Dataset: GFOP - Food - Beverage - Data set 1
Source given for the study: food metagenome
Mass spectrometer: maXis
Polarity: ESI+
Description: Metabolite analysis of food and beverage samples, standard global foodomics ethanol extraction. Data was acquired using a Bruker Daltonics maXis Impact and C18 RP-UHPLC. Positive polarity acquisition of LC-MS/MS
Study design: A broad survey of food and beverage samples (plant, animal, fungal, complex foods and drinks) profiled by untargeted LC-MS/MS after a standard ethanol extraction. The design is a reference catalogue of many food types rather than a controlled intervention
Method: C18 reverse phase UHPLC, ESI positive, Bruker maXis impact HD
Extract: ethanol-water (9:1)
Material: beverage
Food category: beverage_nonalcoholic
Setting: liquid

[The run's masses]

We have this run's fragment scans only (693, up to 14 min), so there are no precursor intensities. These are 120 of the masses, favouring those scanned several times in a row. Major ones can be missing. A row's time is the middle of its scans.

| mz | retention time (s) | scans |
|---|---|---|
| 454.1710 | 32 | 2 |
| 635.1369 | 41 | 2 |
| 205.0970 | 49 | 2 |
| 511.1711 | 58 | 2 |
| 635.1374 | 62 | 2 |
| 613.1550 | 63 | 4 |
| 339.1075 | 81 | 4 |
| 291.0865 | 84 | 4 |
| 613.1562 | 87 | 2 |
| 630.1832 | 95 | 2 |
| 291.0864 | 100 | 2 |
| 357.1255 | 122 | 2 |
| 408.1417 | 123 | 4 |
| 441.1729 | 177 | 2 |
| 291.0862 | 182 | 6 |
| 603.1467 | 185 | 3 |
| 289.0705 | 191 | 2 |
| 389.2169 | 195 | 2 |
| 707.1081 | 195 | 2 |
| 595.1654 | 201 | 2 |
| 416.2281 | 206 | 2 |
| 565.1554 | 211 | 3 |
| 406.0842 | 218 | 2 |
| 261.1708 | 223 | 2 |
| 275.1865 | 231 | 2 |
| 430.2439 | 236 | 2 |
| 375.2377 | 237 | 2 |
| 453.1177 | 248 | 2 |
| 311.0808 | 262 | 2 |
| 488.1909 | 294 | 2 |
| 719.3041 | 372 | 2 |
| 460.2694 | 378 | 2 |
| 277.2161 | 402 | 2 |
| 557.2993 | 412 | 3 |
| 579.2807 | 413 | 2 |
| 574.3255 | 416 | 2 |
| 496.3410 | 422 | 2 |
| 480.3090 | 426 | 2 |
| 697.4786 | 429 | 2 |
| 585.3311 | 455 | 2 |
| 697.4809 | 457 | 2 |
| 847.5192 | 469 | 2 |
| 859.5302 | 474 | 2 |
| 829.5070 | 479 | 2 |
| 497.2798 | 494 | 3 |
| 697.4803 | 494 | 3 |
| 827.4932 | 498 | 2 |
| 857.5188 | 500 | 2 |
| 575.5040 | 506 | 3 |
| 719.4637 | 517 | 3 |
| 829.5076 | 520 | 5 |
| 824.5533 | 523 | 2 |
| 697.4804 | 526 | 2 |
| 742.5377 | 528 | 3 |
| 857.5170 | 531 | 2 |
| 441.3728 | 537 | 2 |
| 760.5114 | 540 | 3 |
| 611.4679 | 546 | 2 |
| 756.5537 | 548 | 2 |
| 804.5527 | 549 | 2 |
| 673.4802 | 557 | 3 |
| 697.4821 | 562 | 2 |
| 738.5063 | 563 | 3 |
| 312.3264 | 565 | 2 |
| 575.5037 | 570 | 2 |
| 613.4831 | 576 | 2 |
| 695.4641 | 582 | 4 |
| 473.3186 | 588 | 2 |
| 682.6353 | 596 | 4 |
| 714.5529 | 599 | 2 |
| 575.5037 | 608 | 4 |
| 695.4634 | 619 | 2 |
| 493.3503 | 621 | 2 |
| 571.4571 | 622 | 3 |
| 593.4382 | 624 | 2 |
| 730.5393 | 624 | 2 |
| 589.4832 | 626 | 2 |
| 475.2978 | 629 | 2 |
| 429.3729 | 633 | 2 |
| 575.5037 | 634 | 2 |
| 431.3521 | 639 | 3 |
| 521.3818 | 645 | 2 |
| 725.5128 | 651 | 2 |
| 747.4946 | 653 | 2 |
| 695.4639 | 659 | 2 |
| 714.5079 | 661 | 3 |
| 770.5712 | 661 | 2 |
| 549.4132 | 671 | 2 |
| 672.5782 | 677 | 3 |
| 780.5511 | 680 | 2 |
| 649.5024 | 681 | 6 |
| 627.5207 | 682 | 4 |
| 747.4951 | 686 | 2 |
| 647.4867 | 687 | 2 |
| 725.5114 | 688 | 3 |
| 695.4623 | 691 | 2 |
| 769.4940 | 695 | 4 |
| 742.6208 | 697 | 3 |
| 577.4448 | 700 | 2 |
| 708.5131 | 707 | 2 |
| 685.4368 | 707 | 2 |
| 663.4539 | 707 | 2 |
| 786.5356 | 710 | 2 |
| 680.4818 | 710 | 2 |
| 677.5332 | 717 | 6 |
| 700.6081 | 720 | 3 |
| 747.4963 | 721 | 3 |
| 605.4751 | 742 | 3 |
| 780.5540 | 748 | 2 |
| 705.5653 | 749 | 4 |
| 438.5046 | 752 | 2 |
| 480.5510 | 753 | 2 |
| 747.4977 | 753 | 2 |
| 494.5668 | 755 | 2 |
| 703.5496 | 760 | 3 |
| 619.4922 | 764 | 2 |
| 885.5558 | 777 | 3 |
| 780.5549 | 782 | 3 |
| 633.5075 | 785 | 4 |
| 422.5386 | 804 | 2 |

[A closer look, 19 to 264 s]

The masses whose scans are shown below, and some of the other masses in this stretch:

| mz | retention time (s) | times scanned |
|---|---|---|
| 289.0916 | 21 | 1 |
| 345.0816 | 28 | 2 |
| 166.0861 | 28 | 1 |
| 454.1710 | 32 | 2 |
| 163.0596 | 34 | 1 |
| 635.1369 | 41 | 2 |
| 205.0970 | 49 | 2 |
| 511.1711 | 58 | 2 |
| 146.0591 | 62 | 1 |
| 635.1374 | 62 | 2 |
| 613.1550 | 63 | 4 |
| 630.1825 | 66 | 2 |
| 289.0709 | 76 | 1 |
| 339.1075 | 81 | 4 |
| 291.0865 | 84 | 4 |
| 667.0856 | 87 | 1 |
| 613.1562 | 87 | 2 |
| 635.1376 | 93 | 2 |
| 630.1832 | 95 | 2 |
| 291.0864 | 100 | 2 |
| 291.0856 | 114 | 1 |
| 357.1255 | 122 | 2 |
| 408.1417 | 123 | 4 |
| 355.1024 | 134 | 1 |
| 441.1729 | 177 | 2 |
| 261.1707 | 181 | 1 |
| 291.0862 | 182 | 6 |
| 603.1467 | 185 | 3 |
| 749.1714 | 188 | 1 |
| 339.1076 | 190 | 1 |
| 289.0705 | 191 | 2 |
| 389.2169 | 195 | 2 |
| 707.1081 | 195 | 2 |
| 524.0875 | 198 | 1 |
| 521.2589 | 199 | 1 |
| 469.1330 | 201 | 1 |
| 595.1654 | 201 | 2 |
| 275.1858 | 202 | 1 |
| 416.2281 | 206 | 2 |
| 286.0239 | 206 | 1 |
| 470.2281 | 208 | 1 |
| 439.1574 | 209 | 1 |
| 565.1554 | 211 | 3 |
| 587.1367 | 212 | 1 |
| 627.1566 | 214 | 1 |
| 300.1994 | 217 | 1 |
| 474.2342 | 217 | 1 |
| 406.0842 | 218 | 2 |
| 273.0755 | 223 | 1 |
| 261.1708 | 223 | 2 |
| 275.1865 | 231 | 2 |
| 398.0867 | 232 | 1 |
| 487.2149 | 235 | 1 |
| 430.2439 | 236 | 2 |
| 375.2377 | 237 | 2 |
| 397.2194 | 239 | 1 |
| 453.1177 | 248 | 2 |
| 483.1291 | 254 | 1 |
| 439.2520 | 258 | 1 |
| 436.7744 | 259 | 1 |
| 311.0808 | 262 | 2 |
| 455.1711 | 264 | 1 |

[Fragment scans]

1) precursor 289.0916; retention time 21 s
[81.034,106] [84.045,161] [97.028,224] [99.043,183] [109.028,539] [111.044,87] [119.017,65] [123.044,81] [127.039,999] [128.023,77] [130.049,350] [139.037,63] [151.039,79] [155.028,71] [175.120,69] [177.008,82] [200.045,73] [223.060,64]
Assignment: Composition C12H17O8+; not identified further. This scan alone may not settle the call.
Assigned peaks:
- 81.034 C5H5O+
- 97.028 C5H5O2+
- 109.028 C6H5O2+
- 111.044 C6H7O2+
- 123.044 C7H7O2+
- 127.039 C6H7O3+
- 151.039 C8H7O3+
- 223.060 C11H11O5+

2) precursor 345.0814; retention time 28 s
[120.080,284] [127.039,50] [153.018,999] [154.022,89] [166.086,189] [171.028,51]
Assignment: By mass alone: 127.039 C6H7O3+, 120.080 C8H10N+. No confident formula. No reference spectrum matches.

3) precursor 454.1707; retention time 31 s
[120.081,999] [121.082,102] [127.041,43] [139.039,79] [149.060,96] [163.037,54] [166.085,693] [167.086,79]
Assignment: Best ion formula, uncertain: C21H28NO10+. Another ion of the same compound would help confirm this.
Assigned peaks:
- 120.081 C8H10N+
- 139.039 C7H7O3+
- 149.060 C9H9O2+
- 166.085 C9H12NO2+

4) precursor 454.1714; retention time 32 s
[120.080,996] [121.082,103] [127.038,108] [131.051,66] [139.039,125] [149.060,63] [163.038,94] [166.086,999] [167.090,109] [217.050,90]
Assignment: Best ion formula, uncertain: C21H28NO10+. Another ion of the same compound would help confirm this.
Assigned peaks:
- 120.080 C8H10N+
- 127.038 C6H7O3+
- 139.039 C7H7O3+
- 149.060 C9H9O2+
- 163.038 C9H7O3+
- 166.086 C9H12NO2+

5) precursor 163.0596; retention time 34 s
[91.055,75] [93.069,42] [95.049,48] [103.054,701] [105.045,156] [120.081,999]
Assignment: By mass alone: 105.045 C6H5N2+, 91.055 C7H7+. No confident formula. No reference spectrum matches.

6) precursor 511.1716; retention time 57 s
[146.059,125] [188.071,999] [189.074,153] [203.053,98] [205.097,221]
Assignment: Ranked ion formulas (unconfirmed): C21H32N2NaO9S+, score 0.12. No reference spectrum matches.

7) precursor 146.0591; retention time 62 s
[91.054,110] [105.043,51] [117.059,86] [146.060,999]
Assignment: Best ion formula, uncertain: C9H8NO+. This scan alone may not settle the call.

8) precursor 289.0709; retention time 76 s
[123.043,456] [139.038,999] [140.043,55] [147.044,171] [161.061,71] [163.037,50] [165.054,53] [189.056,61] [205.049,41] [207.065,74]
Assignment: Ion C15H13O6+, likely [M+H]+ of C15H12O6; structure open. Class: Flavonoids.
Candidates, with the chance of each:
- O=C1C=CC(C2Oc3cc(O)cc(O)c3CC2O)=CC1=O as [M+H]+ (0.18)
- Epigallocatechin, Oc1cc(O)c2c(c1)OC(c1cc(O)c(O)c(O)c1)C(O)C2 as [M+H-H2O]+ (0.05)
- Oc1ccc2c(c1)OC1c3c(O)cc(O)cc3OC2C1O as [M+H]+ (0.03)
- none of these (0.74)
Assigned peaks:
- 123.043 C7H7O2+
- 139.038 C7H7O3+
- 147.044 C9H7O2+
- 165.054 C9H9O3+
- 205.049 C11H9O4+
- 207.065 C11H11O4+

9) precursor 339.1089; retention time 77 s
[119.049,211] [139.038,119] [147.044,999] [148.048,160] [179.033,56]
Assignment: Tentatively 4-P-Coumaroylquinic acid, O=C(C=Cc1ccc(O)cc1)OC1C(O)CC(O)(C(=O)O)CC1O or a related isomer (C16H18O8, [M+H]+).
Assigned peaks:
- 119.049 C8H7O+
- 139.038 C7H7O3+
- 147.044 C9H7O2+
- 179.033 C9H7O4+

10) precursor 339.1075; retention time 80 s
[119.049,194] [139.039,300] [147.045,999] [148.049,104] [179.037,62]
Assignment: Tentatively O=C(C=Cc1ccc(O)cc1)OC1CC(O)(C(=O)O)CC(O)C1O or a related isomer (C16H18O8, [M+H]+).
Candidates for C16H18O8 [M+H]+, with the chance of each:
- O=C(C=Cc1ccc(O)cc1)OC1CC(O)(C(=O)O)CC(O)C1O (0.32)
- 4-P-Coumaroylquinic acid, O=C(C=Cc1ccc(O)cc1)OC1C(O)CC(O)(C(=O)O)CC1O (0.10)
- O=C(C=Cc1ccc(O)cc1)OC(=O)C1(O)CC(O)C(O)C(O)C1 (0.04)
- none of these (0.54)
Assigned peaks:
- 119.049 C8H7O+
- 139.039 C7H7O3+
- 147.045 C9H7O2+

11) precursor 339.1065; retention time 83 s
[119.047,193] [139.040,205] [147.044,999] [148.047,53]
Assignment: Tentatively O=C(C=Cc1ccc(O)cc1)OC1CC(O)(C(=O)O)CC(O)C1O or a related isomer (C16H18O8, [M+H]+).
Candidates for C16H18O8 [M+H]+, with the chance of each:
- O=C(C=Cc1ccc(O)cc1)OC1CC(O)(C(=O)O)CC(O)C1O (0.32)
- 4-P-Coumaroylquinic acid, O=C(C=Cc1ccc(O)cc1)OC1C(O)CC(O)(C(=O)O)CC1O (0.10)
- O=C(C=Cc1ccc(O)cc1)OC(=O)C1(O)CC(O)C(O)C(O)C1 (0.04)
- none of these (0.54)
Assigned peaks:
- 147.044 C9H7O2+

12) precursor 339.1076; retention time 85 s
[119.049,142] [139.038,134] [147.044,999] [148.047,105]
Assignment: Tentatively 4-P-Coumaroylquinic acid, O=C(C=Cc1ccc(O)cc1)OC1C(O)CC(O)(C(=O)O)CC1O or a related isomer (C16H18O8, [M+H]+).
Assigned peaks:
- 119.049 C8H7O+
- 139.038 C7H7O3+
- 147.044 C9H7O2+

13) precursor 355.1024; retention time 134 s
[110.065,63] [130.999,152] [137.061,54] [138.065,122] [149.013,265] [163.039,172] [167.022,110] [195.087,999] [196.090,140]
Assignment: Composition C16H19O9+; not identified further. This scan alone may not settle the call.

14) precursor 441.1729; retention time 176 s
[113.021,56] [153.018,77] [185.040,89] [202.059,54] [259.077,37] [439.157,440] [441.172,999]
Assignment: Composition C19H30NaO10+; not identified further. This scan alone may not settle the call.

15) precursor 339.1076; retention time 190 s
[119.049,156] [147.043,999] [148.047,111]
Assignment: Tentatively 4-P-Coumaroylquinic acid, O=C(C=Cc1ccc(O)cc1)OC1C(O)CC(O)(C(=O)O)CC1O or a related isomer (C16H18O8, [M+H]+).
Assigned peaks:
- 119.049 C8H7O+
- 147.043 C9H7O2+

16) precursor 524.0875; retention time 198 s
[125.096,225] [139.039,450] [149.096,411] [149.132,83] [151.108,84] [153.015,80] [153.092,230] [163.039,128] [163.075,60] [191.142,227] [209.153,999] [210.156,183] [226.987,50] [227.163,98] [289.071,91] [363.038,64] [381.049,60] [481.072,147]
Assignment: By mass alone: 149.132 C11H17+, 149.096 C10H13O+, 139.039 C7H7O3+, 125.096 C8H13O+. No confident formula. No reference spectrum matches.

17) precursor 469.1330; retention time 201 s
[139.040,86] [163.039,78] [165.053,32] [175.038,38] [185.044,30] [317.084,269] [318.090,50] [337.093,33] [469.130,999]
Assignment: Likely Gaultherin, COC(=O)c1ccccc1OC1OC(COC2OCC(O)C(O)C2O)C(O)C(O)C1O or a close isomer (C19H26O12, [M+Na]+). Class: Organooxygen compounds.
Candidates for C19H26O12 [M+Na]+, with the chance of each:
- Gaultherin, COC(=O)c1ccccc1OC1OC(COC2OCC(O)C(O)C2O)C(O)C(O)C1O (0.38)
- none of these (0.62)
Assigned peaks:
- 139.040 C7H7O3+
- 163.039 C9H7O3+
- 165.053 C7H10NaO3+
- 175.038 C10H7O3+
- 185.044 C8H9O5+
- 317.084 C11H18NaO9+
- 469.130 C19H26NaO12+ precursor

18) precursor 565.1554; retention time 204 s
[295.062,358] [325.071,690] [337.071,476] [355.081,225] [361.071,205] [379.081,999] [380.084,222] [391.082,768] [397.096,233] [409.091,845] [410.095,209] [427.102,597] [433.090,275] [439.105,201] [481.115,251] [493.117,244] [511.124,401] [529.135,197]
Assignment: Composition C26H29O14+; not identified further.

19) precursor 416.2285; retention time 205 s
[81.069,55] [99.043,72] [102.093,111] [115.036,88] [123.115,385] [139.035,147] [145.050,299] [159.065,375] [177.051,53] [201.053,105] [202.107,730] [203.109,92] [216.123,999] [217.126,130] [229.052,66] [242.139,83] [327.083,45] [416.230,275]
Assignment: Ion C20H34NO8+, likely [M+H]+ of C20H33NO8; structure open. This scan alone may not settle the call.
Assigned peaks:
- 81.069 C6H9+
- 159.065 C7H11O4+
- 202.107 C9H16NO4+
- 216.123 C10H18NO4+
- 242.139 C12H20NO4+
- 416.230 C20H34NO8+ precursor

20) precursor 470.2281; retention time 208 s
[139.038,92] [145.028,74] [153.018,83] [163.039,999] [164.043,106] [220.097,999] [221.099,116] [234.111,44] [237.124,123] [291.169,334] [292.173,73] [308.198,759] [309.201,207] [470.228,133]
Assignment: Tentatively NCCCN(CCCCNC(=O)C=Cc1ccc(O)c(O)c1)C(=O)C=Cc1ccc(O)c(O)c1 or a related isomer (C25H31N3O6, [M+H]+).
Assigned peaks:
- 139.038 C7H7O3+
- 145.028 C9H5O2+
- 153.018 C7H5O4+
- 163.039 C9H7O3+
- 220.097 C12H14NO3+
- 234.111 C13H16NO3+
- 237.124 C12H17N2O3+
- 291.169 C16H23N2O3+
- 470.228 C25H32N3O6+ precursor

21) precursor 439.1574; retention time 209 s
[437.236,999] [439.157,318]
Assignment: Best ion formula, uncertain: C19H28NaO10+. Another ion of the same compound would help confirm this. Some main peaks are unassigned, so the spectrum may be mixed.

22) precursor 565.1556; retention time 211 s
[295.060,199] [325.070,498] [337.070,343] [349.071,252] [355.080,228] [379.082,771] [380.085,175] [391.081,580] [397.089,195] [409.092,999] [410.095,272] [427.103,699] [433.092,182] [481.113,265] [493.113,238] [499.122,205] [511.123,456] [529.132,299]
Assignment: Composition C26H29O14+; not identified further. Class: Flavonoids.
Assigned peaks:
- 295.060 C17H11O5+
- 325.070 C18H13O6+
- 337.070 C19H13O6+
- 355.080 C19H15O7+
- 397.089 C21H17O8+
- 427.103 C22H19O9+
- 433.092 C24H17O8+
- 481.113 C25H21O10+
- 493.113 C26H21O10+
- 499.122 C25H23O11+
- 511.123 C26H23O11+
- 529.132 C26H25O12+

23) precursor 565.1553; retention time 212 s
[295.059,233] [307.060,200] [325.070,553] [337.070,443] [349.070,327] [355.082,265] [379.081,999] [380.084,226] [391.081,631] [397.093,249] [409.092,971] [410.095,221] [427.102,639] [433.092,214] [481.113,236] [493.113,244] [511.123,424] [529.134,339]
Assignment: Composition C26H29O14+; not identified further. Class: Flavonoids.
Assigned peaks:
- 295.059 C17H11O5+
- 307.060 C18H11O5+
- 325.070 C18H13O6+
- 337.070 C19H13O6+
- 355.082 C19H15O7+
- 397.093 C21H17O8+
- 427.102 C22H19O9+
- 433.092 C24H17O8+
- 481.113 C25H21O10+
- 493.113 C26H21O10+
- 511.123 C26H23O11+
- 529.134 C26H25O12+

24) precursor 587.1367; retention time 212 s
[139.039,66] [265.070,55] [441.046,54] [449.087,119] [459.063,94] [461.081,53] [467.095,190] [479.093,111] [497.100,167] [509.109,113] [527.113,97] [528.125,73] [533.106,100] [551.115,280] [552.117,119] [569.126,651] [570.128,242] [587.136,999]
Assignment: Ion C26H28NaO14+, likely [M+Na]+ of C26H28O14; structure open. Class: Flavonoids.
Candidates for C26H28O14 [M+Na]+, with the chance of each:
- Schaftoside, O=c1cc(-c2ccc(O)cc2)oc2c(C3OCC(O)C(O)C3O)c(O)c(C3OC(CO)C(O)C(O)C3O)c(O)c12 (0.22)
- Isoschaftoside, O=c1cc(-c2ccc(O)cc2)oc2c(C3OC(CO)C(O)C(O)C3O)c(O)c(C3OCC(O)C(O)C3O)c(O)c12 (0.14)
- Apigenin 6-C-glucoside 8-C-arabinoside, O=c1cc(-c2ccc(O)cc2)oc2c(C3OC(CO)C(O)C3O)c(O)c(C3OC(CO)C(O)C(O)C3O)c(O)c12 (0.07)
- COc1ccc(-c2cc(=O)c3c(O)c(C4OCC(O)C(O)C4O)c(O)c(C4OCC(O)C(O)C4O)c3o2)cc1O (0.06)
- none of these (0.51)
Assigned peaks:
- 139.039 C7H7O3+
- 265.070 C13H13O6+
- 449.087 C24H17O9+
- 479.093 C23H20NaO10+
- 509.109 C26H21O11+
- 527.113 C24H24NaO12+
- 569.126 C26H26NaO13+
- 587.136 C26H28NaO14+ precursor

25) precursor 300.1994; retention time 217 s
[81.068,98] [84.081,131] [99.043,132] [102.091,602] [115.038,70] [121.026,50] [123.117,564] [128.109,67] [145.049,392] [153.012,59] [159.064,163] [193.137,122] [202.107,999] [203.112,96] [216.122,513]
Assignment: Likely magnesium adduct ion: MgC12H31NO4Na+.

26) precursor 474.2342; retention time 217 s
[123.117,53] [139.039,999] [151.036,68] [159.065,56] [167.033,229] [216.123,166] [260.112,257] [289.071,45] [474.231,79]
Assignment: By mass alone: 139.039 C7H7O3+, 123.117 C9H15+. No confident formula. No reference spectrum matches.

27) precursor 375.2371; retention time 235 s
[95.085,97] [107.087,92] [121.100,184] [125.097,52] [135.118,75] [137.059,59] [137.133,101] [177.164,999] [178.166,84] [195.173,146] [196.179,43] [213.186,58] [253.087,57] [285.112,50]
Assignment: Mass differences fit C6H12O6 to 195.173. By mass alone: 95.085 C7H11+. No confident formula. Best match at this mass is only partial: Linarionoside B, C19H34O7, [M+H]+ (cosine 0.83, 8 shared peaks).

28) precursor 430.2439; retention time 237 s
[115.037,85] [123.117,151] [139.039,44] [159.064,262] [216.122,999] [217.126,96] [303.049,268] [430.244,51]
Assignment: Likely COC(=O)CCC(=O)OCCN1C(C)(C)CC(OC(=O)CCC(=O)OC)CC1(C)C (C21H35NO8, [M+H]+). Class: Carboxylic acids and derivatives.
Candidates for C21H35NO8 [M+H]+, with the chance of each:
- COC(=O)CCC(=O)OCCN1C(C)(C)CC(OC(=O)CCC(=O)OC)CC1(C)C (0.77)
- none of these (0.23)
Assigned peaks:
- 123.117 C9H15+
- 139.039 C7H7O3+
- 159.064 C7H11O4+ from *CCOC(=O)CCC(=O)OC
- 216.122 C10H18NO4+
- 430.244 C21H36NO8+ precursor

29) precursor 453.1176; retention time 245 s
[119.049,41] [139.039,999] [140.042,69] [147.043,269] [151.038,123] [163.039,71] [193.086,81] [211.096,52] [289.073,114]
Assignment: Tentatively Epigallocatechin 3-O-p-coumarate, O=C(C=Cc1ccc(O)cc1)OC1Cc2c(O)cc(O)cc2OC1c1cc(O)c(O)c(O)c1 or a related isomer (C24H20O9, [M+H]+). Class: Flavonoids.
Candidates for C24H20O9 [M+H]+, with the chance of each:
- Epigallocatechin 3-O-p-coumarate, O=C(C=Cc1ccc(O)cc1)OC1Cc2c(O)cc(O)cc2OC1c1cc(O)c(O)c(O)c1 (0.38)
- none of these (0.62)
Assigned peaks:
- 119.049 C8H7O+
- 139.039 C7H7O3+
- 147.043 C9H7O2+
- 151.038 C8H7O3+
- 163.039 C9H7O3+
- 193.086 C11H13O3+

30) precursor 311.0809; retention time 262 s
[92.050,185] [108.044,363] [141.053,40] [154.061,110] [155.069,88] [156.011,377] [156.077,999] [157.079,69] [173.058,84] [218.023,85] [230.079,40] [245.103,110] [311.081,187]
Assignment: Likely Sulfadimethoxine, COc1cc(NS(=O)(=O)c2ccc(N)cc2)nc(OC)n1 (C12H14N4O4S, [M+H]+). Class: Benzene and substituted derivatives.
Candidates for C12H14N4O4S [M+H]+, with the chance of each:
- Sulfadimethoxine, COc1cc(NS(=O)(=O)c2ccc(N)cc2)nc(OC)n1 (0.79)
- sulphamoprine, COc1cc(OC)nc(NS(=O)(=O)c2ccc(N)cc2)n1 (0.09)
- Sulfadoxine, COc1ncnc(NS(=O)(=O)c2ccc(N)cc2)c1OC (0.05)
- none of these (0.07)
Assigned peaks:
- 92.050 C6H6N+ from *c1ccc(N)cc1
- 108.044 C6H6NO+
- 154.061 C6H8N3O2+ from *Nc1cc(OC)nc(OC)n1
- 156.011 C6H6NO2S+ from *S(=O)(=O)c1ccc(N)cc1
- 156.077 C6H10N3O2+ from *Nc1cc(OC)nc(OC)n1
- 218.023 C6H8N3O4S+ from *S(=O)(=O)Nc1cc(OC)nc(OC)n1
- 245.103 C12H13N4O2+
- 311.081 C12H15N4O4S+ precursor

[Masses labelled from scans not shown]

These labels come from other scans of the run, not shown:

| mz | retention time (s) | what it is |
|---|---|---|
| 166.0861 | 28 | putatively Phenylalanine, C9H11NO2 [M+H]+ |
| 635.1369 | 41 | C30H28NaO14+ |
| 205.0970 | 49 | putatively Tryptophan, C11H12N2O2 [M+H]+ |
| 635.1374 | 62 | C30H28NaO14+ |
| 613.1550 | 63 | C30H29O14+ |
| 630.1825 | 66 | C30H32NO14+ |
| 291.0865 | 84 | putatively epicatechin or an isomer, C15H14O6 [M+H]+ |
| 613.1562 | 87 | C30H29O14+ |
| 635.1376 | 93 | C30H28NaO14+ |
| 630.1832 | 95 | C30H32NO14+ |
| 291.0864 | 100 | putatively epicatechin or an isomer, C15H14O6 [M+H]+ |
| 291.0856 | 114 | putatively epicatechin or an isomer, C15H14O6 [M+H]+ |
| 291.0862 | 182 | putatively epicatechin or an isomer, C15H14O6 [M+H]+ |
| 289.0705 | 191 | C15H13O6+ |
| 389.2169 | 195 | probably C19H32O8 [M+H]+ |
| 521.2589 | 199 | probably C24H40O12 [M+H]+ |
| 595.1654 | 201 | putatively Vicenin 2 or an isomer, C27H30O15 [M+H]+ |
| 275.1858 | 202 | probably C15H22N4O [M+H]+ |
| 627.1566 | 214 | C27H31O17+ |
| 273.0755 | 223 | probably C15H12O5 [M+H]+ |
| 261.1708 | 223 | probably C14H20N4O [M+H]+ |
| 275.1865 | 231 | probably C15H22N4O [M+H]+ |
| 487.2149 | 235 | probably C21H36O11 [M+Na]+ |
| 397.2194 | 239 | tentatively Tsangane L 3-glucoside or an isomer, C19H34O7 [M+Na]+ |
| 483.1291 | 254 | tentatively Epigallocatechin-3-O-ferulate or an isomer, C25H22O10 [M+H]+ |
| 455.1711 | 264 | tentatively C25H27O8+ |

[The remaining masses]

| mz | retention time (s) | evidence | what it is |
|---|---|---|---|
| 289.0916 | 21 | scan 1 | probably C12H17O8+ |
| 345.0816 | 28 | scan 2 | not assigned |
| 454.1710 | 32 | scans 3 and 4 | tentatively C21H28NO10+ |
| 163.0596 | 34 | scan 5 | not assigned |
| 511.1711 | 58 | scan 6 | not assigned |
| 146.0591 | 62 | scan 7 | tentatively C9H8NO+ |
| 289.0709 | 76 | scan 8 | probably C15H12O6 [M+H]+ |
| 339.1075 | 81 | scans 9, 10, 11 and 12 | tentatively 4-P-Coumaroylquinic acid or an isomer, C16H18O8 [M+H]+ |
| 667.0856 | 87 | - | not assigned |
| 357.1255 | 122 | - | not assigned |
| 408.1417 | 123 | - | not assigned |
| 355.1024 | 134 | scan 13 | probably C16H19O9+ |
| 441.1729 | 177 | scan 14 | probably C19H30NaO10+ |
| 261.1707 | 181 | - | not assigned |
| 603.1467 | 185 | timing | probably [2M+Na]+ of the molecule that gives 291.0862 (putatively epicatechin or an isomer) |
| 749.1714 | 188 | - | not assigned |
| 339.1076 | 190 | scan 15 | tentatively 4-P-Coumaroylquinic acid or an isomer, C16H18O8 [M+H]+ |
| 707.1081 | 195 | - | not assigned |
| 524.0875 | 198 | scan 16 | not assigned |
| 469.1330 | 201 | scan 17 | likely Gaultherin or an isomer, C19H26O12 [M+Na]+ |
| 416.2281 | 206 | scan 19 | probably C20H33NO8 [M+H]+ |
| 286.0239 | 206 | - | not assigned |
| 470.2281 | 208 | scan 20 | tentatively NCCCN(CCCCNC(=O)C=Cc1ccc(O)c(O)c1)C(=O)C=Cc1ccc(O)c(O)c1 or an isomer, C25H31N3O6 [M+H]+ |
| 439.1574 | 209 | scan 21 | tentatively C19H28NaO10+ (the spectrum may be mixed) |
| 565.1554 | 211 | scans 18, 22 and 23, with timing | probably [M+H]+ of the molecule that gives 587.1367 (C26H28O14) |
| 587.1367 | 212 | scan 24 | probably C26H28O14 [M+Na]+ |
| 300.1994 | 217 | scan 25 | probably a magnesium adduct ion |
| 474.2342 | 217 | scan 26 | not assigned |
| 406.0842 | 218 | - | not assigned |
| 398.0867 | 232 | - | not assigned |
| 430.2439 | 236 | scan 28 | likely COC(=O)CCC(=O)OCCN1C(C)(C)CC(OC(=O)CCC(=O)OC)CC1(C)C, C21H35NO8 [M+H]+, usually a lab contaminant |
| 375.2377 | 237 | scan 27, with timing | probably [M+H]+ of the molecule that gives 397.2194 (tentatively Tsangane L 3-glucoside or an isomer) |
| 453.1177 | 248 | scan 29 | tentatively Epigallocatechin 3-O-p-coumarate or an isomer, C24H20O9 [M+H]+ |
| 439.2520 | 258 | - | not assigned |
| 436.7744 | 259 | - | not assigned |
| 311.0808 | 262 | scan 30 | likely Sulfadimethoxine, C12H14N4O4S [M+H]+, often an added standard |

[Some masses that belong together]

- At 182 s, 2 masses probably come from one molecule, putatively epicatechin or an isomer (C15H14O6): 291.0862 [M+H]+ and 603.1467 [2M+Na]+.
- At 212 s, 2 masses probably come from one molecule, C26H28O14: 587.1367 [M+Na]+ and 565.1554 [M+H]+.
- At 239 s, 2 masses probably come from one molecule, tentatively Tsangane L 3-glucoside or an isomer (C19H34O7): 397.2194 [M+Na]+ and 375.2377 [M+H]+.